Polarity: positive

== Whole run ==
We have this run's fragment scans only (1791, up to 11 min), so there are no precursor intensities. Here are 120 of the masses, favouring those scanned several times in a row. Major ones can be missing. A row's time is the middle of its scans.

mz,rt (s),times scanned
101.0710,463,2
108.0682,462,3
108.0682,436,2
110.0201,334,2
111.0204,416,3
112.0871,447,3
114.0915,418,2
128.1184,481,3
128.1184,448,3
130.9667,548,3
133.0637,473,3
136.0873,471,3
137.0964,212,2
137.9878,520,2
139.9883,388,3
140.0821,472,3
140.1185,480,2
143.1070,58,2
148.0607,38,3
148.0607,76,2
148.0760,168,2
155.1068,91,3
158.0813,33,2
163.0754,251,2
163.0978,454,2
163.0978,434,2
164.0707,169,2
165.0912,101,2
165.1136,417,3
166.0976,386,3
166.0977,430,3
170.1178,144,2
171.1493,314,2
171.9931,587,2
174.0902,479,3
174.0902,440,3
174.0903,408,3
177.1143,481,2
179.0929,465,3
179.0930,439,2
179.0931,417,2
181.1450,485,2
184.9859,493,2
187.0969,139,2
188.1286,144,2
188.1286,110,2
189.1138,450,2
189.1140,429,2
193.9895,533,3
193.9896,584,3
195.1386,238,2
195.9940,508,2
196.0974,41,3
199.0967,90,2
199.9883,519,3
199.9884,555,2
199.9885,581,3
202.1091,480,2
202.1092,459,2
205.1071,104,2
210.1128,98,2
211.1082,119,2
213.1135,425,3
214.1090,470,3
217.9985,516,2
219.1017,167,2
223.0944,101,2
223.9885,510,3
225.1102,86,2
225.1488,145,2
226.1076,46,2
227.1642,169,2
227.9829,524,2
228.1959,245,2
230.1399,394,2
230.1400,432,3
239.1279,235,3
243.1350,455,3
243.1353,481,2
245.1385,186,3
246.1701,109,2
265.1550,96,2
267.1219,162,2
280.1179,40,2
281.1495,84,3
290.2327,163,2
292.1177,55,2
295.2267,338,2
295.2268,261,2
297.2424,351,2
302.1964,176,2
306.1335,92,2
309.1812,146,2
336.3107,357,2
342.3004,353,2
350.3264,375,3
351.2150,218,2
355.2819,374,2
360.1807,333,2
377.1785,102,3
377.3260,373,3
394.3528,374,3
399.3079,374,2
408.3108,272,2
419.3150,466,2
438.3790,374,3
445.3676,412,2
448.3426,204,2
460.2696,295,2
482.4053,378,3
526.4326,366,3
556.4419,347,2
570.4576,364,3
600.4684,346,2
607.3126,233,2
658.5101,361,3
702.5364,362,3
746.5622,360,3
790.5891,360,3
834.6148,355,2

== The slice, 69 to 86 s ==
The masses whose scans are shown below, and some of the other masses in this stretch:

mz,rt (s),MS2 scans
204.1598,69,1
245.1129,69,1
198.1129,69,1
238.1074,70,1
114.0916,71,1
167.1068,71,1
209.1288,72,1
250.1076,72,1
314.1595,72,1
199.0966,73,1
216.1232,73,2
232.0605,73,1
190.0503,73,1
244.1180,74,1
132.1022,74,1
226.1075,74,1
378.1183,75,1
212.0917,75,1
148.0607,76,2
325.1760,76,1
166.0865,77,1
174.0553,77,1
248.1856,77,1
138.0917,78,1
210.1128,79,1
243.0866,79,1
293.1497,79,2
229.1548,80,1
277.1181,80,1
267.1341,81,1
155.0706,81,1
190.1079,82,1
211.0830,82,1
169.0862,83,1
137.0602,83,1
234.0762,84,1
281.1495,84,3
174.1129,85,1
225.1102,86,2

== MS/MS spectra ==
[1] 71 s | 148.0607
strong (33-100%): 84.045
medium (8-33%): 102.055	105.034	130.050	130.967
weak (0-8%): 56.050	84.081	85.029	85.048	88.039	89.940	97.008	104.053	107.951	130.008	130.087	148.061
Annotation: [M+H]+ of C5H9NO4. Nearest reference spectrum glutamic acid, OC(=O)C(N)CCC(=O)O; the fit is partial, so an isomer is as likely. (Organic acids and derivatives > Carboxylic acids and derivatives).
Annotated peaks:
- 148.061 C5H10NO4+ (precursor)
- 130.050 C5H8NO3+
- 102.055 C4H8NO2+
- 85.029 C4H5O2+
- 84.045 C4H6NO+
- 56.050 C3H6N+

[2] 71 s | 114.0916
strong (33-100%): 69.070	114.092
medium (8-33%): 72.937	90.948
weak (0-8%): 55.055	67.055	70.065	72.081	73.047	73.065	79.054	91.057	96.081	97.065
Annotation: The ion is C6H12NO+.
Annotated peaks:
- 114.092 C6H12NO+ (precursor)
- 97.065 C6H9O+
- 96.081 C6H10N+
- 79.054 C6H7+
- 73.065 C4H9O+
- 70.065 C4H8N+
- 69.070 C5H9+
- 67.055 C5H7+

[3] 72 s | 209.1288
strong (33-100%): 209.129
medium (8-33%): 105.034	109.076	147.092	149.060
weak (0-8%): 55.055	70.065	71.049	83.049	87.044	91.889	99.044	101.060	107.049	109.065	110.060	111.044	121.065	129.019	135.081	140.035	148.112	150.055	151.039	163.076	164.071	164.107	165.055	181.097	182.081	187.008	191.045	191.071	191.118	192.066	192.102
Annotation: The ion is C11H17N2O2+.
Annotated peaks:
- 209.129 C11H17N2O2+ (precursor)
- 192.102 C11H14NO2+
- 191.118 C11H15N2O+
- 181.097 C9H13N2O2+
- 164.107 C10H14NO+
- 164.071 C9H10NO2+
- 163.076 C10H11O2+
- 150.055 C8H8NO2+
- 149.060 C9H9O2+
- 148.112 C10H14N+
- 147.092 C9H11N2+
- 135.081 C9H11O+
- 121.065 C8H9O+
- 111.044 C6H7O2+
- 110.060 C6H8NO+
- 109.076 C6H9N2+
- 109.065 C7H9O+
- 107.049 C7H7O+
- 105.034 C7H5O+
- 101.060 C5H9O2+
- 99.044 C5H7O2+
- 87.044 C4H7O2+
- 83.049 C5H7O+
- 71.049 C4H7O+
- 70.065 C4H8N+
- 55.055 C4H7+

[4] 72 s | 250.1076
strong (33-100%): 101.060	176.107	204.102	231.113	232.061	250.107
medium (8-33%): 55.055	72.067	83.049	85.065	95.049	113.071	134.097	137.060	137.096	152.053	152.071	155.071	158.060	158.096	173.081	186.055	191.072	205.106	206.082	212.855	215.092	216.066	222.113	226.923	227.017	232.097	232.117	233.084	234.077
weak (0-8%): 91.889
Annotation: C13H16NO4+; most likely C13H15NO4 as [M+H]+. No structure assigned.
Annotated peaks:
- 250.107 C13H16NO4+ (precursor)
- 234.077 C12H12NO4+
- 232.097 C13H14NO3+
- 222.113 C12H16NO3+
- 216.066 C12H10NO3+
- 206.082 C11H12NO3+
- 204.102 C12H14NO2+
- 186.055 C11H8NO2+
- 176.107 C11H14NO+
- 173.081 C8H13O4+
- 158.096 C11H12N+
- 158.060 C10H8NO+
- 155.071 C8H11O3+
- 152.071 C8H10NO2+
- 137.096 C9H13O+
- 137.060 C8H9O2+
- 134.097 C9H12N+
- 101.060 C5H9O2+
- 95.049 C6H7O+
- 85.065 C5H9O+
- 83.049 C5H7O+
- 55.055 C4H7+

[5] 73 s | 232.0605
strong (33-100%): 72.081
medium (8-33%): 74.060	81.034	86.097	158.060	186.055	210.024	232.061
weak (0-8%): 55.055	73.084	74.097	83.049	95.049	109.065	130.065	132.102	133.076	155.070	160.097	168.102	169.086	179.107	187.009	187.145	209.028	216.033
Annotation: Ion formula probably C12H10NO4+.

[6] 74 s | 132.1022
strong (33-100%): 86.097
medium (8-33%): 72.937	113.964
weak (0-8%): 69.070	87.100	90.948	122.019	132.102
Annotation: C6H14NO2+; most likely C6H13NO2 as [M+H]+. No structure assigned. Likely class: Carboxylic acids and derivatives.
Structure candidates for C6H13NO2 [M+H]+, most likely first:
- Leucine, CC(C)CC(N)C(=O)O 0.23
- Isoleucine, CCC(C)C(N)C(=O)O 0.12
- Norleucine, CCCCC(N)C(=O)O 0.05
- other 0.60
Annotated peaks:
- 132.102 C6H14NO2+ (precursor)
- 86.097 C5H12N+
- 69.070 C5H9+

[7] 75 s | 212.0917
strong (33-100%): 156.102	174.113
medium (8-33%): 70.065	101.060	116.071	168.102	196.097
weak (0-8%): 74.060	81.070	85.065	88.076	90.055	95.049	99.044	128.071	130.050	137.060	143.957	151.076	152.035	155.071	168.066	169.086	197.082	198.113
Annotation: The ion is C10H14NO4+.
Annotated peaks:
- 168.102 C9H14NO2+
- 156.102 C8H14NO2+
- 155.071 C8H11O3+
- 151.076 C9H11O2+
- 137.060 C8H9O2+
- 130.050 C5H8NO3+
- 128.071 C6H10NO2+
- 116.071 C5H10NO2+
- 101.060 C5H9O2+
- 99.044 C5H7O2+
- 88.076 C4H10NO+
- 85.065 C5H9O+
- 74.060 C3H8NO+
- 70.065 C4H8N+

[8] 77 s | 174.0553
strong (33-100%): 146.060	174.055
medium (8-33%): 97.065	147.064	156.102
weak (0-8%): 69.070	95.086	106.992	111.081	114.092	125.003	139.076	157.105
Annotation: C10H8NO2+; most likely C10H7NO2 as [M+H]+. No structure assigned.
Structure candidates for C10H7NO2 [M+H]+, most likely first:
- 2-quinolinecarboxylic acid, O=C(O)c1ccc2ccccc2n1 0.41
- other 0.59
Annotated peaks:
- 174.055 C10H8NO2+ (precursor)
- 146.060 C9H8NO+

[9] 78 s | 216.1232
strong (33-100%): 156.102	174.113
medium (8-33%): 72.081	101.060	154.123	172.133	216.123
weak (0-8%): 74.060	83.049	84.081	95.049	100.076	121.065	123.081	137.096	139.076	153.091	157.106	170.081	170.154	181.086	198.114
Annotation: The ion is C10H18NO4+.
Annotated peaks:
- 216.123 C10H18NO4+ (precursor)
- 181.086 C10H13O3+
- 174.113 C8H16NO3+
- 172.133 C9H18NO2+
- 170.081 C8H12NO3+
- 156.102 C8H14NO2+
- 154.123 C9H16NO+
- 101.060 C5H9O2+
- 83.049 C5H7O+
- 74.060 C3H8NO+
- 72.081 C4H10N+

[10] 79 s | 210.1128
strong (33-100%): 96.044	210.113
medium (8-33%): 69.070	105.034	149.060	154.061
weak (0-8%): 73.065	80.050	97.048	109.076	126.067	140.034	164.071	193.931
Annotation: The ion is C11H16NO3+.
Structure candidates for C11H15NO3 [M+H]+, most likely first:
- N,N-bis(2-hydroxyethyl)benzamide, O=C(c1ccccc1)N(CCO)CCO 0.21
- other 0.79
Annotated peaks:
- 210.113 C11H16NO3+ (precursor)
- 149.060 C9H9O2+
- 140.034 C6H6NO3+
- 105.034 C7H5O+
- 96.044 C5H6NO+
- 73.065 C4H9O+
- 69.070 C5H9+

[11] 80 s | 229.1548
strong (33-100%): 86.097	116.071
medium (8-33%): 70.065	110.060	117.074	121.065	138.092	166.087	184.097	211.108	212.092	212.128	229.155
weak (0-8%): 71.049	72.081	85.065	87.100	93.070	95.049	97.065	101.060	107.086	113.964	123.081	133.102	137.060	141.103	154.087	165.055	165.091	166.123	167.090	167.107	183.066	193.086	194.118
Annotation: C11H21N2O3+; most likely C11H20N2O3 as [M+H]+. No structure assigned. Likely class: Carboxylic acids and derivatives.
Structure candidates for C11H20N2O3 [M+H]+, most likely first:
- Leucylproline, CC(C)CC(N)C(=O)N1CCCC1C(=O)O 0.08
- H-Ile-Pro-OH, CCC(C)C(N)C(=O)N1CCCC1C(=O)O 0.08
- other 0.84
Annotated peaks:
- 229.155 C11H21N2O3+ (precursor)
- 212.128 C11H18NO3+
- 194.118 C11H16NO2+
- 184.097 C9H14NO3+
- 167.107 C10H15O2+
- 166.087 C9H12NO2+
- 165.091 C10H13O2+
- 154.087 C8H12NO2+
- 141.103 C7H13N2O+
- 138.092 C8H12NO+
- 121.065 C8H9O+
- 116.071 C5H10NO2+
- 110.060 C6H8NO+
- 95.049 C6H7O+
- 86.097 C5H12N+
- 72.081 C4H10N+
- 70.065 C4H8N+

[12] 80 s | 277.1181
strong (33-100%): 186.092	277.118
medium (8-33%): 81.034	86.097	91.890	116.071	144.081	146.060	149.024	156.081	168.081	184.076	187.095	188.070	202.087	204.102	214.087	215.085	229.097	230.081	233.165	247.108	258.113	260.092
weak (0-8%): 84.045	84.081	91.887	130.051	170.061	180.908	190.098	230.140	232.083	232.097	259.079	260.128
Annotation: The ion is C14H17N2O4+.
Annotated peaks:
- 277.118 C14H17N2O4+ (precursor)
- 260.092 C14H14NO4+
- 247.108 C13H15N2O3+
- 232.097 C13H14NO3+
- 230.081 C13H12NO3+
- 229.097 C13H13N2O2+
- 214.087 C13H12NO2+
- 204.102 C12H14NO2+
- 202.087 C12H12NO2+
- 188.070 C11H10NO2+
- 186.092 C12H12NO+
- 184.076 C12H10NO+
- 170.061 C11H8NO+
- 168.081 C12H10N+
- 156.081 C11H10N+
- 149.024 C8H5O3+
- 146.060 C9H8NO+
- 144.081 C10H10N+
- 130.051 C5H8NO3+
- 116.071 C5H10NO2+
- 86.097 C5H12N+
- 84.081 C5H10N+
- 84.045 C4H6NO+
- 81.034 C5H5O+

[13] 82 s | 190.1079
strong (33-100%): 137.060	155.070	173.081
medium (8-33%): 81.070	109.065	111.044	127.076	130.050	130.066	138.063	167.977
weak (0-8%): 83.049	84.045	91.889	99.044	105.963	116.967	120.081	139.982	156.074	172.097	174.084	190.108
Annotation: The ion is C8H16NO4+.
Annotated peaks:
- 190.108 C8H16NO4+ (precursor)
- 173.081 C8H13O4+
- 155.070 C8H11O3+
- 137.060 C8H9O2+
- 127.076 C7H11O2+
- 111.044 C6H7O2+
- 109.065 C7H9O+
- 81.070 C6H9+

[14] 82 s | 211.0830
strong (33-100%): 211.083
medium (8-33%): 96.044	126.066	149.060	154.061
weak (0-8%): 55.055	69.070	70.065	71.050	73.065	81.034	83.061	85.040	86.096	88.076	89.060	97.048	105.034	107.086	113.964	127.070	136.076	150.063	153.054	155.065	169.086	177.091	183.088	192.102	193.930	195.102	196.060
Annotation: C8H11N4O3+; most likely C8H10N4O3 as [M+H]+. No structure assigned. Likely class: Imidazopyrimidines.
Structure candidates for C8H10N4O3 [M+H]+, most likely first:
- 1,3,7-trimethyluric acid, Cn1c(=O)c2c(nc(O)n2C)n(C)c1=O 0.41
- 1,7,9-trimethyl-3H-purine-2,6,8-trione, Cn1c(=O)[nH]c2c(c1=O)n(C)c(=O)n2C 0.12
- 1,3,9-trimethyluric acid, Cn1c(=O)c2[nH]c(=O)n(C)c2n(C)c1=O 0.10
- other 0.37
Annotated peaks:
- 211.083 C8H11N4O3+ (precursor)
- 154.061 C6H8N3O2+
- 126.066 C5H8N3O+
- 96.044 C5H6NO+
- 83.061 C4H7N2+
- 73.065 C4H9O+
- 69.070 C5H9+

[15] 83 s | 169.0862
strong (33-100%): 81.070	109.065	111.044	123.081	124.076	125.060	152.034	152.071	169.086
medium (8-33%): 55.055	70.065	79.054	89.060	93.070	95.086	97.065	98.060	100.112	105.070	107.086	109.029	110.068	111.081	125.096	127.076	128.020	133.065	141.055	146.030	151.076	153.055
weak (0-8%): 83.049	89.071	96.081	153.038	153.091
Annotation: C9H13O3+; most likely C9H12O3 as [M+H]+. No structure assigned.
Annotated peaks:
- 169.086 C9H13O3+ (precursor)
- 153.055 C8H9O3+
- 151.076 C9H11O2+
- 141.055 C7H9O3+
- 133.065 C9H9O+
- 127.076 C7H11O2+
- 125.096 C8H13O+
- 125.060 C7H9O2+
- 123.081 C8H11O+
- 111.081 C7H11O+
- 111.044 C6H7O2+
- 109.065 C7H9O+
- 109.029 C6H5O2+
- 107.086 C8H11+
- 105.070 C8H9+
- 97.065 C6H9O+
- 95.086 C7H11+
- 93.070 C7H9+
- 89.060 C4H9O2+
- 83.049 C5H7O+
- 81.070 C6H9+
- 79.054 C6H7+
- 55.055 C4H7+

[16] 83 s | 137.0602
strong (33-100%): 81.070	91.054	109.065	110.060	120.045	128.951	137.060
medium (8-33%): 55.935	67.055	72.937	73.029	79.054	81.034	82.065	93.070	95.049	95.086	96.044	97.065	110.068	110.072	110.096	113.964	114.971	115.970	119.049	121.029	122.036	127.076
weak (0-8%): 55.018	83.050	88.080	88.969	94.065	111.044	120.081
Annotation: The ion is C8H9O2+.
Annotated peaks:
- 137.060 C8H9O2+ (precursor)
- 122.036 C7H6O2+•
- 121.029 C7H5O2+
- 119.049 C8H7O+
- 111.044 C6H7O2+
- 109.065 C7H9O+
- 95.049 C6H7O+
- 93.070 C7H9+
- 91.054 C7H7+
- 83.050 C5H7O+
- 81.070 C6H9+
- 81.034 C5H5O+
- 79.054 C6H7+
- 73.029 C3H5O2+
- 67.055 C5H7+
- 55.018 C3H3O+

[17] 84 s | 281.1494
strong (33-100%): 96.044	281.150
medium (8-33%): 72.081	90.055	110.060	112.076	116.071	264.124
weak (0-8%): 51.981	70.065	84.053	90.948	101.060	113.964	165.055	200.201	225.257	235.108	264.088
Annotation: C14H21N2O4+; most likely C14H20N2O4 as [M+H]+. No structure assigned.
Annotated peaks:
- 281.150 C14H21N2O4+ (precursor)
- 264.124 C14H18NO4+
- 235.108 C12H15N2O3+
- 165.055 C9H9O3+
- 116.071 C5H10NO2+
- 112.076 C6H10NO+
- 110.060 C6H8NO+
- 101.060 C5H9O2+
- 96.044 C5H6NO+
- 90.055 C3H8NO2+
- 72.081 C4H10N+
- 70.065 C4H8N+

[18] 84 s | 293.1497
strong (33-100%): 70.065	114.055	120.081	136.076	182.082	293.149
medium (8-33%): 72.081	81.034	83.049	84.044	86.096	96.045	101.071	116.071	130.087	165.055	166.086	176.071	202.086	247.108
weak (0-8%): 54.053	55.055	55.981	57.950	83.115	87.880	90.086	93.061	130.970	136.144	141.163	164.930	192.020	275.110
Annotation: The ion is C15H21N2O4+. Likely class: Carboxylic acids and derivatives.
Annotated peaks:
- 293.149 C15H21N2O4+ (precursor)
- 247.108 C13H15N2O3+
- 202.086 C12H12NO2+
- 182.082 C9H12NO3+
- 176.071 C10H10NO2+
- 166.086 C9H12NO2+
- 165.055 C9H9O3+
- 136.076 C8H10NO+
- 130.087 C6H12NO2+
- 120.081 C8H10N+
- 116.071 C5H10NO2+
- 114.055 C5H8NO2+
- 101.071 C4H9N2O+
- 96.045 C5H6NO+
- 86.096 C5H12N+
- 84.044 C4H6NO+
- 83.049 C5H7O+
- 81.034 C5H5O+
- 72.081 C4H10N+
- 70.065 C4H8N+
- 55.055 C4H7+

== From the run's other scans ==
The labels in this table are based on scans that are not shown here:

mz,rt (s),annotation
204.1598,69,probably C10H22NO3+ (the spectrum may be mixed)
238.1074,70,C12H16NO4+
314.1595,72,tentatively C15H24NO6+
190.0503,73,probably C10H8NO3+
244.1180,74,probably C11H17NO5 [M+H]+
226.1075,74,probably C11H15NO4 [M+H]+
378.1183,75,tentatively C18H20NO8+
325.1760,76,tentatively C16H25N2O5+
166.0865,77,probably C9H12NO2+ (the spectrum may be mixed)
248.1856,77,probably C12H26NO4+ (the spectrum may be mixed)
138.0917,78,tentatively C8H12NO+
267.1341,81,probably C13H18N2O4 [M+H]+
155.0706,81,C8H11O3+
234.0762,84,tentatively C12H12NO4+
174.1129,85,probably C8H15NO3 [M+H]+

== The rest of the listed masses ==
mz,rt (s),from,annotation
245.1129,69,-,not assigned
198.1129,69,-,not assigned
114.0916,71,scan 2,C6H12NO+
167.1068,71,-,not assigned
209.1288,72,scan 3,C11H17N2O2+
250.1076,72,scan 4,probably C13H15NO4 [M+H]+
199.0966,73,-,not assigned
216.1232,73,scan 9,C10H18NO4+
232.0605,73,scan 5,tentatively C12H10NO4+
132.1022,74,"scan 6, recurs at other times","probably C6H13NO2 [M+H]+ (perhaps background, or a peak's tail)"
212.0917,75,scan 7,C10H14NO4+
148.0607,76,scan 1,"tentatively glutamic acid or an isomer, C5H9NO4 [M+H]+"
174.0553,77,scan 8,probably C10H7NO2 [M+H]+
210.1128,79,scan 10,C11H16NO3+
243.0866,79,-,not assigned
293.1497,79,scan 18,C15H21N2O4+
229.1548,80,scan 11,probably C11H20N2O3 [M+H]+
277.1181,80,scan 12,C14H17N2O4+
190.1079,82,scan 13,C8H16NO4+
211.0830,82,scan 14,probably C8H10N4O3 [M+H]+
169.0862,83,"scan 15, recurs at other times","probably C9H12O3 [M+H]+ (perhaps background, or a peak's tail)"
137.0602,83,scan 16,C8H9O2+
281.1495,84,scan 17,probably C14H20N2O4 [M+H]+
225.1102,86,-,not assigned